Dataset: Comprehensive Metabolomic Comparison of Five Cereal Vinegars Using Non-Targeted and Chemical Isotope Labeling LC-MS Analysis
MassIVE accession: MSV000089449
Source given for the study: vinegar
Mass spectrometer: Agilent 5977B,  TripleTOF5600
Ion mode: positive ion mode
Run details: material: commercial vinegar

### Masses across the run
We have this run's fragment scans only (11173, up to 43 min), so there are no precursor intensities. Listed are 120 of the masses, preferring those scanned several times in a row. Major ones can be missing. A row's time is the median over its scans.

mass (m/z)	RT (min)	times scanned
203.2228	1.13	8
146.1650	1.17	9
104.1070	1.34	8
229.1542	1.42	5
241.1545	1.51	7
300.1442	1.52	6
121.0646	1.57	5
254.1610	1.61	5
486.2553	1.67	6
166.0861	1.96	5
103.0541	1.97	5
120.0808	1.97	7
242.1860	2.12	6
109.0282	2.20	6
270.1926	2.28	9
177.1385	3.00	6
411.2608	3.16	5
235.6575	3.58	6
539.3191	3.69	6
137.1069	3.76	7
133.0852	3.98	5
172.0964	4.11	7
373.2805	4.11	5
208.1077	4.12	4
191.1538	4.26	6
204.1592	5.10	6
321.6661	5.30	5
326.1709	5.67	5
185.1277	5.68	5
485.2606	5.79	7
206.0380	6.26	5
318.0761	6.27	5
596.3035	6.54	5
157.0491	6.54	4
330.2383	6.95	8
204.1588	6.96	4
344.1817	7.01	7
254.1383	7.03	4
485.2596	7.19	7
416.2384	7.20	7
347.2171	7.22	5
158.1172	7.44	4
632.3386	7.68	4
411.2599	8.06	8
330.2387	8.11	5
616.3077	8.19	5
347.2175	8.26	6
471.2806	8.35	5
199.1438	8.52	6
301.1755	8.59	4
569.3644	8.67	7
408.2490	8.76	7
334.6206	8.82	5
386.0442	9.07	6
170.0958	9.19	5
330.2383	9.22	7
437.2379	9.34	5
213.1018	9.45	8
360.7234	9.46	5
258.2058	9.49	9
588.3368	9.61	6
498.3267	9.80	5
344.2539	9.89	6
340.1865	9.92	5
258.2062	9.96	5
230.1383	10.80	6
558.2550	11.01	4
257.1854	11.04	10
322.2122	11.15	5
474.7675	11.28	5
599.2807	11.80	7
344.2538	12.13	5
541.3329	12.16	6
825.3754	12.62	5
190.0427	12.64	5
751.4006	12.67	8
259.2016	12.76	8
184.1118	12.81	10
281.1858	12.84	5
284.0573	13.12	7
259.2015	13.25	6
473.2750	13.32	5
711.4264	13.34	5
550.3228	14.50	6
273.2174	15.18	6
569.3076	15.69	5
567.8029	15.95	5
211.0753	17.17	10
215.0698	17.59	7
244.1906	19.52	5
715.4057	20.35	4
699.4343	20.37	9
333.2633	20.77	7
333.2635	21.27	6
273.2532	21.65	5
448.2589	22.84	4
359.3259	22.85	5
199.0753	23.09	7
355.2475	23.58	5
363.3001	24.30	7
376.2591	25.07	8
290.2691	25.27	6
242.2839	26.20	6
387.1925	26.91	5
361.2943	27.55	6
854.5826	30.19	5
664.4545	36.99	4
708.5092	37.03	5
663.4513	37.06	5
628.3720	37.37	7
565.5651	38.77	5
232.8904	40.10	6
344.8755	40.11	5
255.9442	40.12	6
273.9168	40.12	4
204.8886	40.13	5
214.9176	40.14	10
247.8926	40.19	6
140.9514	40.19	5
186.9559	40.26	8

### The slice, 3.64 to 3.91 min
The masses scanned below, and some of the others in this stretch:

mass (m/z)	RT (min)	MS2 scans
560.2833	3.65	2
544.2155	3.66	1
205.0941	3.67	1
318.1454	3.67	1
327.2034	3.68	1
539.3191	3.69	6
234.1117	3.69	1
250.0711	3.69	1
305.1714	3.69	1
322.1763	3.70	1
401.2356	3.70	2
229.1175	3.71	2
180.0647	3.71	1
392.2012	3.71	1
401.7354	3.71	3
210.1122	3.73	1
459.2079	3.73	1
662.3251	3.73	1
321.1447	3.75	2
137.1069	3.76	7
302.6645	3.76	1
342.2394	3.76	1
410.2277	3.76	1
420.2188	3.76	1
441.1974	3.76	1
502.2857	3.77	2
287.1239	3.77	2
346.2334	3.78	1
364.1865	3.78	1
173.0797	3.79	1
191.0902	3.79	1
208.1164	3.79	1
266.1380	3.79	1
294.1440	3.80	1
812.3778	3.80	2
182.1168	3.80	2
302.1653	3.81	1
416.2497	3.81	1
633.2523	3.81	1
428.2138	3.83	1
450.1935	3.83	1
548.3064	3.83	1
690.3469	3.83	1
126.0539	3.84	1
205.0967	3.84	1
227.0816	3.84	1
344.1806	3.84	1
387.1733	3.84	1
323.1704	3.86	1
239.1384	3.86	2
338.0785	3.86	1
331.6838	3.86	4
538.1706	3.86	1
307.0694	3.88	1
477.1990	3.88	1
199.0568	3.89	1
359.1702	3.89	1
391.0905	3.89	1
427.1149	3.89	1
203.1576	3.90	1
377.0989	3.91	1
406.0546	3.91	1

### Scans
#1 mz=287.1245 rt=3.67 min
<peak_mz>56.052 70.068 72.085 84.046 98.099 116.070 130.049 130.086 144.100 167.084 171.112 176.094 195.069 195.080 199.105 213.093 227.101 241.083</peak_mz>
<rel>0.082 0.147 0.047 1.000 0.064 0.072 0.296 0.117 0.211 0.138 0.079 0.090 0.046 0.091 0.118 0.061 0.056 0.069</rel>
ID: Neutral losses: C8H13NO5 to 84.046. By mass alone: 84.046 C4H6NO+. Formula: undetermined. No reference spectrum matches.

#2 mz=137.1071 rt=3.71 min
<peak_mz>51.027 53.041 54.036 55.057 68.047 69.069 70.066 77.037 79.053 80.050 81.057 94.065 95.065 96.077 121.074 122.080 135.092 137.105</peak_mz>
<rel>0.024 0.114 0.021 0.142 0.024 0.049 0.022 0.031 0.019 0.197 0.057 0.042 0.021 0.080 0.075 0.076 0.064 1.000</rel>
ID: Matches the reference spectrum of 2,3,5,6-Tetramethylpyrazine. Formula C8H12N2, ion [M+H]+, structure Cc1nc(C)c(C)nc1C. No standard was run, so an isomer is possible. Belongs to Organoheterocyclic compounds > Diazines.
Assigned peaks: 94.065 C6H8N+ | 80.050 C5H6N+ | 70.066 C4H8N+ | 69.069 C5H9+

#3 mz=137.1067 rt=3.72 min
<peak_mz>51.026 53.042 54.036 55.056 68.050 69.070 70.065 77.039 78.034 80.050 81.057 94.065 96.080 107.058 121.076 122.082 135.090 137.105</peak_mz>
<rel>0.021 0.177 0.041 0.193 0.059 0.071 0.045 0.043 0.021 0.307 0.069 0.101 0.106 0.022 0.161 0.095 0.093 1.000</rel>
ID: C8H12N2, seen as [M+H]+. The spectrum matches 2,3,5,6-Tetramethylpyrazine, Cc1nc(C)c(C)nc1C (MSI level 2). Belongs to Organoheterocyclic compounds / Diazines.
Assigned peaks: 121.076 C7H9N2+ | 94.065 C6H8N+ | 80.050 C5H6N+ | 77.039 C6H5+ | 70.065 C4H8N+ | 69.070 C5H9+ | 68.050 C4H6N+

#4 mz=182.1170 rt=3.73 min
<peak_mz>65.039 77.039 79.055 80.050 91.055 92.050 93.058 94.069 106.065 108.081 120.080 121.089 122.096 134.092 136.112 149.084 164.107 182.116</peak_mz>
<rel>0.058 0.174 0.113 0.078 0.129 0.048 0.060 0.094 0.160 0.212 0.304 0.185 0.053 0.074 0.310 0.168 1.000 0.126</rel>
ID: The ion is C10H16NO2+.
Assigned peaks: 182.116 C10H16NO2+ (precursor) | 164.107 C10H14NO+ | 149.084 C9H11NO+• | 136.112 C9H14N+ | 122.096 C8H12N+ | 121.089 C8H11N+• | 120.080 C8H10N+ | 108.081 C7H10N+ | 106.065 C7H8N+ | 92.050 C6H6N+ | 91.055 C7H7+ | 80.050 C5H6N+ | 79.055 C6H7+ | 77.039 C6H5+ | 65.039 C5H5+

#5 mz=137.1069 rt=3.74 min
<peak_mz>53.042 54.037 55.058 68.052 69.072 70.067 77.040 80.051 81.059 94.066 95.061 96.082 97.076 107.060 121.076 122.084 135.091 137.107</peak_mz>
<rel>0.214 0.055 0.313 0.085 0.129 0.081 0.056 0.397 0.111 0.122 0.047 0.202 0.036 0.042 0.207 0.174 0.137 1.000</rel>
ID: The ion is C8H13N2+.
Assigned peaks: 137.107 C8H13N2+ (precursor) | 122.084 C7H10N2+• | 121.076 C7H9N2+ | 107.060 C6H7N2+ | 97.076 C5H9N2+ | 96.082 C6H10N+ | 95.061 C5H7N2+ | 94.066 C6H8N+ | 80.051 C5H6N+

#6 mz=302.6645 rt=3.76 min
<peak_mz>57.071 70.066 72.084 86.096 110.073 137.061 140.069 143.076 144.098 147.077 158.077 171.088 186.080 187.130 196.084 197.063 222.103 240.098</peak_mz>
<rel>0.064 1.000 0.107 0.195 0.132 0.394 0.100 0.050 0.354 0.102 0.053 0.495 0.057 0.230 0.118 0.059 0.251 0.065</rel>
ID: By mass alone: 86.096 C5H12N+, 70.066 C4H8N+, 57.071 C4H9+. Formula: undetermined. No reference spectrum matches.

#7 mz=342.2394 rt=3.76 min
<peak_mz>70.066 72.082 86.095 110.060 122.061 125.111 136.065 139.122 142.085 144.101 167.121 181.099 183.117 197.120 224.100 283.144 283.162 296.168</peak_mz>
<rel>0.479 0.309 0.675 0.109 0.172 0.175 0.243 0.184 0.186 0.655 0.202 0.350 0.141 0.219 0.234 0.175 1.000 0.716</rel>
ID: By mass alone: 122.061 C7H8NO+, 70.066 C4H8N+. Formula: undetermined. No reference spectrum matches.

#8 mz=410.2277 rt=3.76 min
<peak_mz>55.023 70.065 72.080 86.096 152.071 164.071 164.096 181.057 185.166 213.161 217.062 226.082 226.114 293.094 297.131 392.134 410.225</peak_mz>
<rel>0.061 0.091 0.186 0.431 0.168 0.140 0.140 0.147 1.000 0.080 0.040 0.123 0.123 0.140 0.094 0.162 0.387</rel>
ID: Best ion formula, uncertain: C20H32N3O6+.
Assigned peaks: 410.225 C20H32N3O6+ (precursor) | 226.082 C9H12N3O4+ | 217.062 C11H9N2O3+ | 213.161 C11H21N2O2+ | 185.166 C10H21N2O+ | 164.071 C9H10NO2+ | 152.071 C8H10NO2+ | 86.096 C5H12N+ | 72.080 C4H10N+ | 70.065 C4H8N+

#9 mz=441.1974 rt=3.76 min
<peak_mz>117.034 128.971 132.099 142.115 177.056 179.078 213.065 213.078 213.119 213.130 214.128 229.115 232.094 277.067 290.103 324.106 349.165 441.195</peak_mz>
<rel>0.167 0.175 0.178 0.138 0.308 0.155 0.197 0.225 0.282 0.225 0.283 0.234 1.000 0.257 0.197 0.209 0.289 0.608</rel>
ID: The ion is C19H29N4O8+. Another ion of the same compound would help confirm this.
Assigned peaks: 441.195 C19H29N4O8+ (precursor) | 349.165 C17H23N3O5+• | 324.106 C13H16N4O6+• | 290.103 C15H16NO5+ | 277.067 C9H13N2O8+ | 229.115 C5H17N4O6+ | 213.119 C5H17N4O5+ | 213.078 C11H9N4O+ | 213.065 C12H9N2O2+ | 179.078 C4H11N4O4+ | 177.056 C10H9O3+ | 117.034 C8H5O+

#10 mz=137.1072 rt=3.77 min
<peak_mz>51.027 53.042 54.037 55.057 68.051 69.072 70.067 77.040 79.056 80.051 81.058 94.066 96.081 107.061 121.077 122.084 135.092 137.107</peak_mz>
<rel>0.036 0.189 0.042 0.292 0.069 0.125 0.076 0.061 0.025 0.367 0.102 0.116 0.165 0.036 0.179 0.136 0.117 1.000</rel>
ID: The ion is C8H13N2+.
Assigned peaks: 137.107 C8H13N2+ (precursor) | 122.084 C7H10N2+• | 121.077 C7H9N2+ | 107.061 C6H7N2+ | 96.081 C6H10N+ | 94.066 C6H8N+ | 80.051 C5H6N+

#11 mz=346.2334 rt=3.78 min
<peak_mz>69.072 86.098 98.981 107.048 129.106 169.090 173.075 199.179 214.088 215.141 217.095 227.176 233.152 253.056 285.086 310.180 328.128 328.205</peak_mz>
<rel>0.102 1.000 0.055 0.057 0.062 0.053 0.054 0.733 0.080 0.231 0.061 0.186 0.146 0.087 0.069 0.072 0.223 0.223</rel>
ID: C16H32N3O5+; most likely C16H31N3O5 as [M+H]+. No structure assigned. Class: Polypeptides.
Assigned peaks: 233.152 C13H19N3O+• | 227.176 C12H23N2O2+ | 215.141 C10H19N2O3+ | 199.179 C11H23N2O+ | 107.048 C7H7O+ | 86.098 C5H12N+

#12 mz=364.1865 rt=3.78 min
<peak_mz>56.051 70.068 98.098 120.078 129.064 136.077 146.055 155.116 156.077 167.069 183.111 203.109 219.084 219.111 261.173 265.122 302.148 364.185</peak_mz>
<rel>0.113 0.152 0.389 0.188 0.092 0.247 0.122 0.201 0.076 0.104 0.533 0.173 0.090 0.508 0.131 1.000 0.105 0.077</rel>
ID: Formula: undetermined. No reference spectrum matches.

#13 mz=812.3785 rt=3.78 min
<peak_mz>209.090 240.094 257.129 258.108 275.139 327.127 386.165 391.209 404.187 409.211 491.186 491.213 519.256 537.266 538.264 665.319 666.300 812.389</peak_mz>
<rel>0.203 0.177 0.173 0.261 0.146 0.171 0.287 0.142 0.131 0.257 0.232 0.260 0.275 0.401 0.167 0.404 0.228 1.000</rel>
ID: Formula: undetermined. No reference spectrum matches.

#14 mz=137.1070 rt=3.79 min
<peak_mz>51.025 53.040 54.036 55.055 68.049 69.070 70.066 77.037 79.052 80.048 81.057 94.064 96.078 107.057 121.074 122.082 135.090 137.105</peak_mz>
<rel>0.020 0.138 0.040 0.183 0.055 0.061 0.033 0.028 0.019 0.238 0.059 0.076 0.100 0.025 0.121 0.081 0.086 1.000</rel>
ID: [M+H]+ of 2,3,5,6-Tetramethylpyrazine (C8H12N2); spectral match. Cc1nc(C)c(C)nc1C. Belongs to Organoheterocyclic compounds / Diazines.
Assigned peaks: 70.066 C4H8N+ | 69.070 C5H9+ | 68.049 C4H6N+ | 55.055 C4H7+

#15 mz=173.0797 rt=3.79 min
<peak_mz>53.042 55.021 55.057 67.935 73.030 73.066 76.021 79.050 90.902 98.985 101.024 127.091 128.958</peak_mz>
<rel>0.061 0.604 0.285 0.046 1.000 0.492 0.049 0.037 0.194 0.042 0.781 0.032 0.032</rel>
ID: By mass alone: 101.024 C4H5O3+, 73.066 C4H9O+. Formula: undetermined. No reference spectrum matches.

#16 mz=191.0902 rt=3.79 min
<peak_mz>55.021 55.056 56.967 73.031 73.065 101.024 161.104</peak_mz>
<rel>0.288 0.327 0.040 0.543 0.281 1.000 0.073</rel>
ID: Best ion formula, uncertain: C8H15O5+. Another ion of the same compound would help confirm this.
Assigned peaks: 101.024 C4H5O3+ | 73.065 C4H9O+

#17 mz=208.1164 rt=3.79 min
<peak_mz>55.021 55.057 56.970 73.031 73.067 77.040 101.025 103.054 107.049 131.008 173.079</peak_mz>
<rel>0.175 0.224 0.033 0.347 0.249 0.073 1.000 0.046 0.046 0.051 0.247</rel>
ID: Best ion formula, uncertain: C8H18NO5+.

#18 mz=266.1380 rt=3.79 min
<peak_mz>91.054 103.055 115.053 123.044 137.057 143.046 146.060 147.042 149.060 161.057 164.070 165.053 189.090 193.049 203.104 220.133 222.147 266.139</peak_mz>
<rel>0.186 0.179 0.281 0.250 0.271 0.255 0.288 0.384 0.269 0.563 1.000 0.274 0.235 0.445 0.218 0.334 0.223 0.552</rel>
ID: Best ion formula, uncertain: C14H20NO4+. This spectrum alone may not be enough to confirm it.

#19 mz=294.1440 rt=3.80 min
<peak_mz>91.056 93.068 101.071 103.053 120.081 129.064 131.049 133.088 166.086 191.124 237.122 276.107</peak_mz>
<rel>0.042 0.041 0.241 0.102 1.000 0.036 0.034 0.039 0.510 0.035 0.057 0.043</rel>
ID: [M+H]+ of C14H19N3O4; probably Ala-Gly-Phe, CC(N)C(=O)NCC(=O)NC(Cc1ccccc1)C(=O)O or a near isomer. Class: Polypeptides.
Assigned peaks: 237.122 C12H17N2O3+ | 166.086 C9H12NO2+ | 120.081 C8H10N+ | 103.053 C8H7+ | 101.071 C4H9N2O+

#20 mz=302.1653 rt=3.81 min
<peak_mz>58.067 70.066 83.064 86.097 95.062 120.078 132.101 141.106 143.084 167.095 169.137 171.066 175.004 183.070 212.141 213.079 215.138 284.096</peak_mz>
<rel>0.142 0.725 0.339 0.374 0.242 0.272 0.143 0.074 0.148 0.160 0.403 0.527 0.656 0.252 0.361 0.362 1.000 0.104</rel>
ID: By mass alone: 95.062 C5H7N2+, 86.097 C5H12N+. Formula: undetermined. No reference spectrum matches.

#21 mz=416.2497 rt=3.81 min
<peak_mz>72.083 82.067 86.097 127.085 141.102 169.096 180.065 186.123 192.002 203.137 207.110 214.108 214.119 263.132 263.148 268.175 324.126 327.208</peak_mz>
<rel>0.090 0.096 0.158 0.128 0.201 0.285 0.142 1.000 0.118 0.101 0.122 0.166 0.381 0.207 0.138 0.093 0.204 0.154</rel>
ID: Best ion formula, uncertain: C18H34N5O6+.
Assigned peaks: 327.208 C18H25N5O+• | 263.148 C12H23O6+ | 214.119 C9H16N3O3+ | 186.123 C8H16N3O2+ | 180.065 C9H10NO3+ | 169.096 C6H11N5O+• | 141.102 C7H13N2O+ | 86.097 C5H12N+

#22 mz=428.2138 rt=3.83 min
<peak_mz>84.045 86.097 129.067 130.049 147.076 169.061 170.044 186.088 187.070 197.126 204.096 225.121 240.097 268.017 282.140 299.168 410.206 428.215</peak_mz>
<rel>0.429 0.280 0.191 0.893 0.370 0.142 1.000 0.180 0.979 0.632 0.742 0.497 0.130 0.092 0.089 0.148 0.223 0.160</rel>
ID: C18H30N5O7+; most likely C18H29N5O7 as [M+H]+. No structure assigned. Class: Polypeptides.
Assigned peaks: 428.215 C18H30N5O7+ (precursor) | 410.206 C18H28N5O6+ | 282.140 C8H20N5O6+ | 240.097 C10H14N3O4+ | 197.126 C8H15N5O+• | 187.070 C5H9N5O3+• | 186.088 C7H12N3O3+ | 169.061 C7H9N2O3+ | 147.076 C5H11N2O3+ | 130.049 C5H8NO3+ | 129.067 C5H9N2O2+ | 86.097 C5H12N+ | 84.045 C4H6NO+

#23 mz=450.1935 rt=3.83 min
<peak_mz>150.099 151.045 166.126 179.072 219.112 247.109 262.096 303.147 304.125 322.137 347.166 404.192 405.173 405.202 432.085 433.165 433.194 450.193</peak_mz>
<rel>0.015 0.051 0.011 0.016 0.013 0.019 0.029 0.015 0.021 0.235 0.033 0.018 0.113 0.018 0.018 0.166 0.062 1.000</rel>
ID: Elutes with scan 22, and together they fit one molecule, C18H29N5O7, as [M+H]+ there and [M+Na]+ here. So this ion is probably C18H29N5NaO7+.
Assigned peaks: 450.193 C18H29N5NaO7+ (precursor) | 433.194 C18H28N5NaO6+• | 405.173 C17H26N4NaO6+ | 404.192 C17H27N5NaO5+

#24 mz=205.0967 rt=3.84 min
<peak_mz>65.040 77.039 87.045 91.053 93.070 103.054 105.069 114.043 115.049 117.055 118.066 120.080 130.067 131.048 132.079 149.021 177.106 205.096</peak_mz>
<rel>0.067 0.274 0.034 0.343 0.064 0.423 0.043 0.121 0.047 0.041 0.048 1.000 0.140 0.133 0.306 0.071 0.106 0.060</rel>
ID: C11H13N2O2+; most likely C11H12N2O2 as [M+H]+. No structure assigned. Class: Carboxylic acids and derivatives.
Assigned peaks: 205.096 C11H13N2O2+ (precursor) | 131.048 C9H7O+ | 120.080 C8H10N+ | 118.066 C8H8N+ | 115.049 C4H7N2O2+ | 105.069 C8H9+ | 103.054 C8H7+ | 93.070 C7H9+ | 77.039 C6H5+

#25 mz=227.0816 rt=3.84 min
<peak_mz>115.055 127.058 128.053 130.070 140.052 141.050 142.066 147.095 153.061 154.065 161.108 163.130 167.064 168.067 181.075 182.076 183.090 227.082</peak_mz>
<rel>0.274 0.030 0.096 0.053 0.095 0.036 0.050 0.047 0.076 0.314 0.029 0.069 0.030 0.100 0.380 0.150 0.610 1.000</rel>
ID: C13H11N2O2+; most likely C13H10N2O2 as [M+H]+. No structure assigned.

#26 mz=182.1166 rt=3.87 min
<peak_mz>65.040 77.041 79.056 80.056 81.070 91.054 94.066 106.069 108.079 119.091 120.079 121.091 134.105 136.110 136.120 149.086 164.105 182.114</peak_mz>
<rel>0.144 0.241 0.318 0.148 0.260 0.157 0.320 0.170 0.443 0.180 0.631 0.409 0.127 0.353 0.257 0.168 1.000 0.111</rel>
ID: Best ion formula, uncertain: C10H16NO2+. This spectrum alone may not be enough to confirm it.

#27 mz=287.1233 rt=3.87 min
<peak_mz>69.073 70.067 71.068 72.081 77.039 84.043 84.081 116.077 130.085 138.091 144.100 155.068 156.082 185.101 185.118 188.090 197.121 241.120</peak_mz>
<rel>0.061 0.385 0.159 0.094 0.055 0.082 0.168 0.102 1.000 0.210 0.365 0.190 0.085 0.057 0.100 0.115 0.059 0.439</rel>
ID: Neutral losses: CH2O2 to 241.120. By mass alone: 156.082 C11H10N+, 84.081 C5H10N+, 77.039 C6H5+, 72.081 C4H10N+. Formula: undetermined. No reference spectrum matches.

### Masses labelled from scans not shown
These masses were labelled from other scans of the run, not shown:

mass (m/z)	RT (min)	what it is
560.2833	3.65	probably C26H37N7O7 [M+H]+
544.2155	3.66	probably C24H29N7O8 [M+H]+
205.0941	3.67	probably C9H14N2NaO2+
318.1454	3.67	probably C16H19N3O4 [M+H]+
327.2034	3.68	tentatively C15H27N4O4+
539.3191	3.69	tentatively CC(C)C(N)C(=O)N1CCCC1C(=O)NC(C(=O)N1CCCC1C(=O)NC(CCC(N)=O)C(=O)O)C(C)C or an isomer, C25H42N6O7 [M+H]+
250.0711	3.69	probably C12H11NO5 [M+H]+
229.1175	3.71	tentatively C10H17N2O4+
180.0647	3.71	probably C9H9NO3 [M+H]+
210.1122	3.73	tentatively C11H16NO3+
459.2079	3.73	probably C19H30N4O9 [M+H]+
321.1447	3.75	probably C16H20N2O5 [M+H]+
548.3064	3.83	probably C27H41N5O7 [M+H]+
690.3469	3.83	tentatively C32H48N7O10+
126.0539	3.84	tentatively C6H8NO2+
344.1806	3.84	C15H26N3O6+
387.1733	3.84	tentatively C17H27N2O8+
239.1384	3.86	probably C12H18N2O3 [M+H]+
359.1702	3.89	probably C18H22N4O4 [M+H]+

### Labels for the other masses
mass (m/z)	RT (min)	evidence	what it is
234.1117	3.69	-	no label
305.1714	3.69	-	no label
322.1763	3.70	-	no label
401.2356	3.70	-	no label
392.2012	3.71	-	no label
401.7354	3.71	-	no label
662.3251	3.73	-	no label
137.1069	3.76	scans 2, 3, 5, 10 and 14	putatively 2,3,5,6-Tetramethylpyrazine, C8H12N2 [M+H]+
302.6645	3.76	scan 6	no label
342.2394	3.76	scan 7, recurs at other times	no label (perhaps background, or a peak's tail)
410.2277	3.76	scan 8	tentatively C20H32N3O6+
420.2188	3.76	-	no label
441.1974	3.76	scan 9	probably C19H29N4O8+
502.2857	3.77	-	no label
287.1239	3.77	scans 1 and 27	no label
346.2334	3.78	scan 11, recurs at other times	probably C16H31N3O5 [M+H]+ (perhaps background, or a peak's tail)
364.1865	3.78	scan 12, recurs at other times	no label (perhaps background, or a peak's tail)
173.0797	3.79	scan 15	no label
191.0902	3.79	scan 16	tentatively C8H15O5+
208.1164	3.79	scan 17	tentatively C8H18NO5+
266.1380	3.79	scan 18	tentatively C14H20NO4+
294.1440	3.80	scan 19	likely Ala-Gly-Phe or an isomer, C14H19N3O4 [M+H]+
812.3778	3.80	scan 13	no label
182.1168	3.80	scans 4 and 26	C10H16NO2+
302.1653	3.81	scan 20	no label
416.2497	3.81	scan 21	tentatively C18H34N5O6+
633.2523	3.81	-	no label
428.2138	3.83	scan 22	probably C18H29N5O7 [M+H]+
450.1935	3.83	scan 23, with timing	probably [M+Na]+ of the molecule that gives 428.2138 (C18H29N5O7)
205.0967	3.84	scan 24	probably C11H12N2O2 [M+H]+
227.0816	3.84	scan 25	probably C13H10N2O2 [M+H]+
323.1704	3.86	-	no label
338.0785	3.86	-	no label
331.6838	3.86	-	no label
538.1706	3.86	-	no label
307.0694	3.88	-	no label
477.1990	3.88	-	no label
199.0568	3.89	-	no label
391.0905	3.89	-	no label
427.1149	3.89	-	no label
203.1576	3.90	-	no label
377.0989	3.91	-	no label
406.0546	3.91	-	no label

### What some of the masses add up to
- At 3.83 min, 2 masses probably come from one molecule, C18H29N5O7: 428.2138 [M+H]+ and 450.1935 [M+Na]+.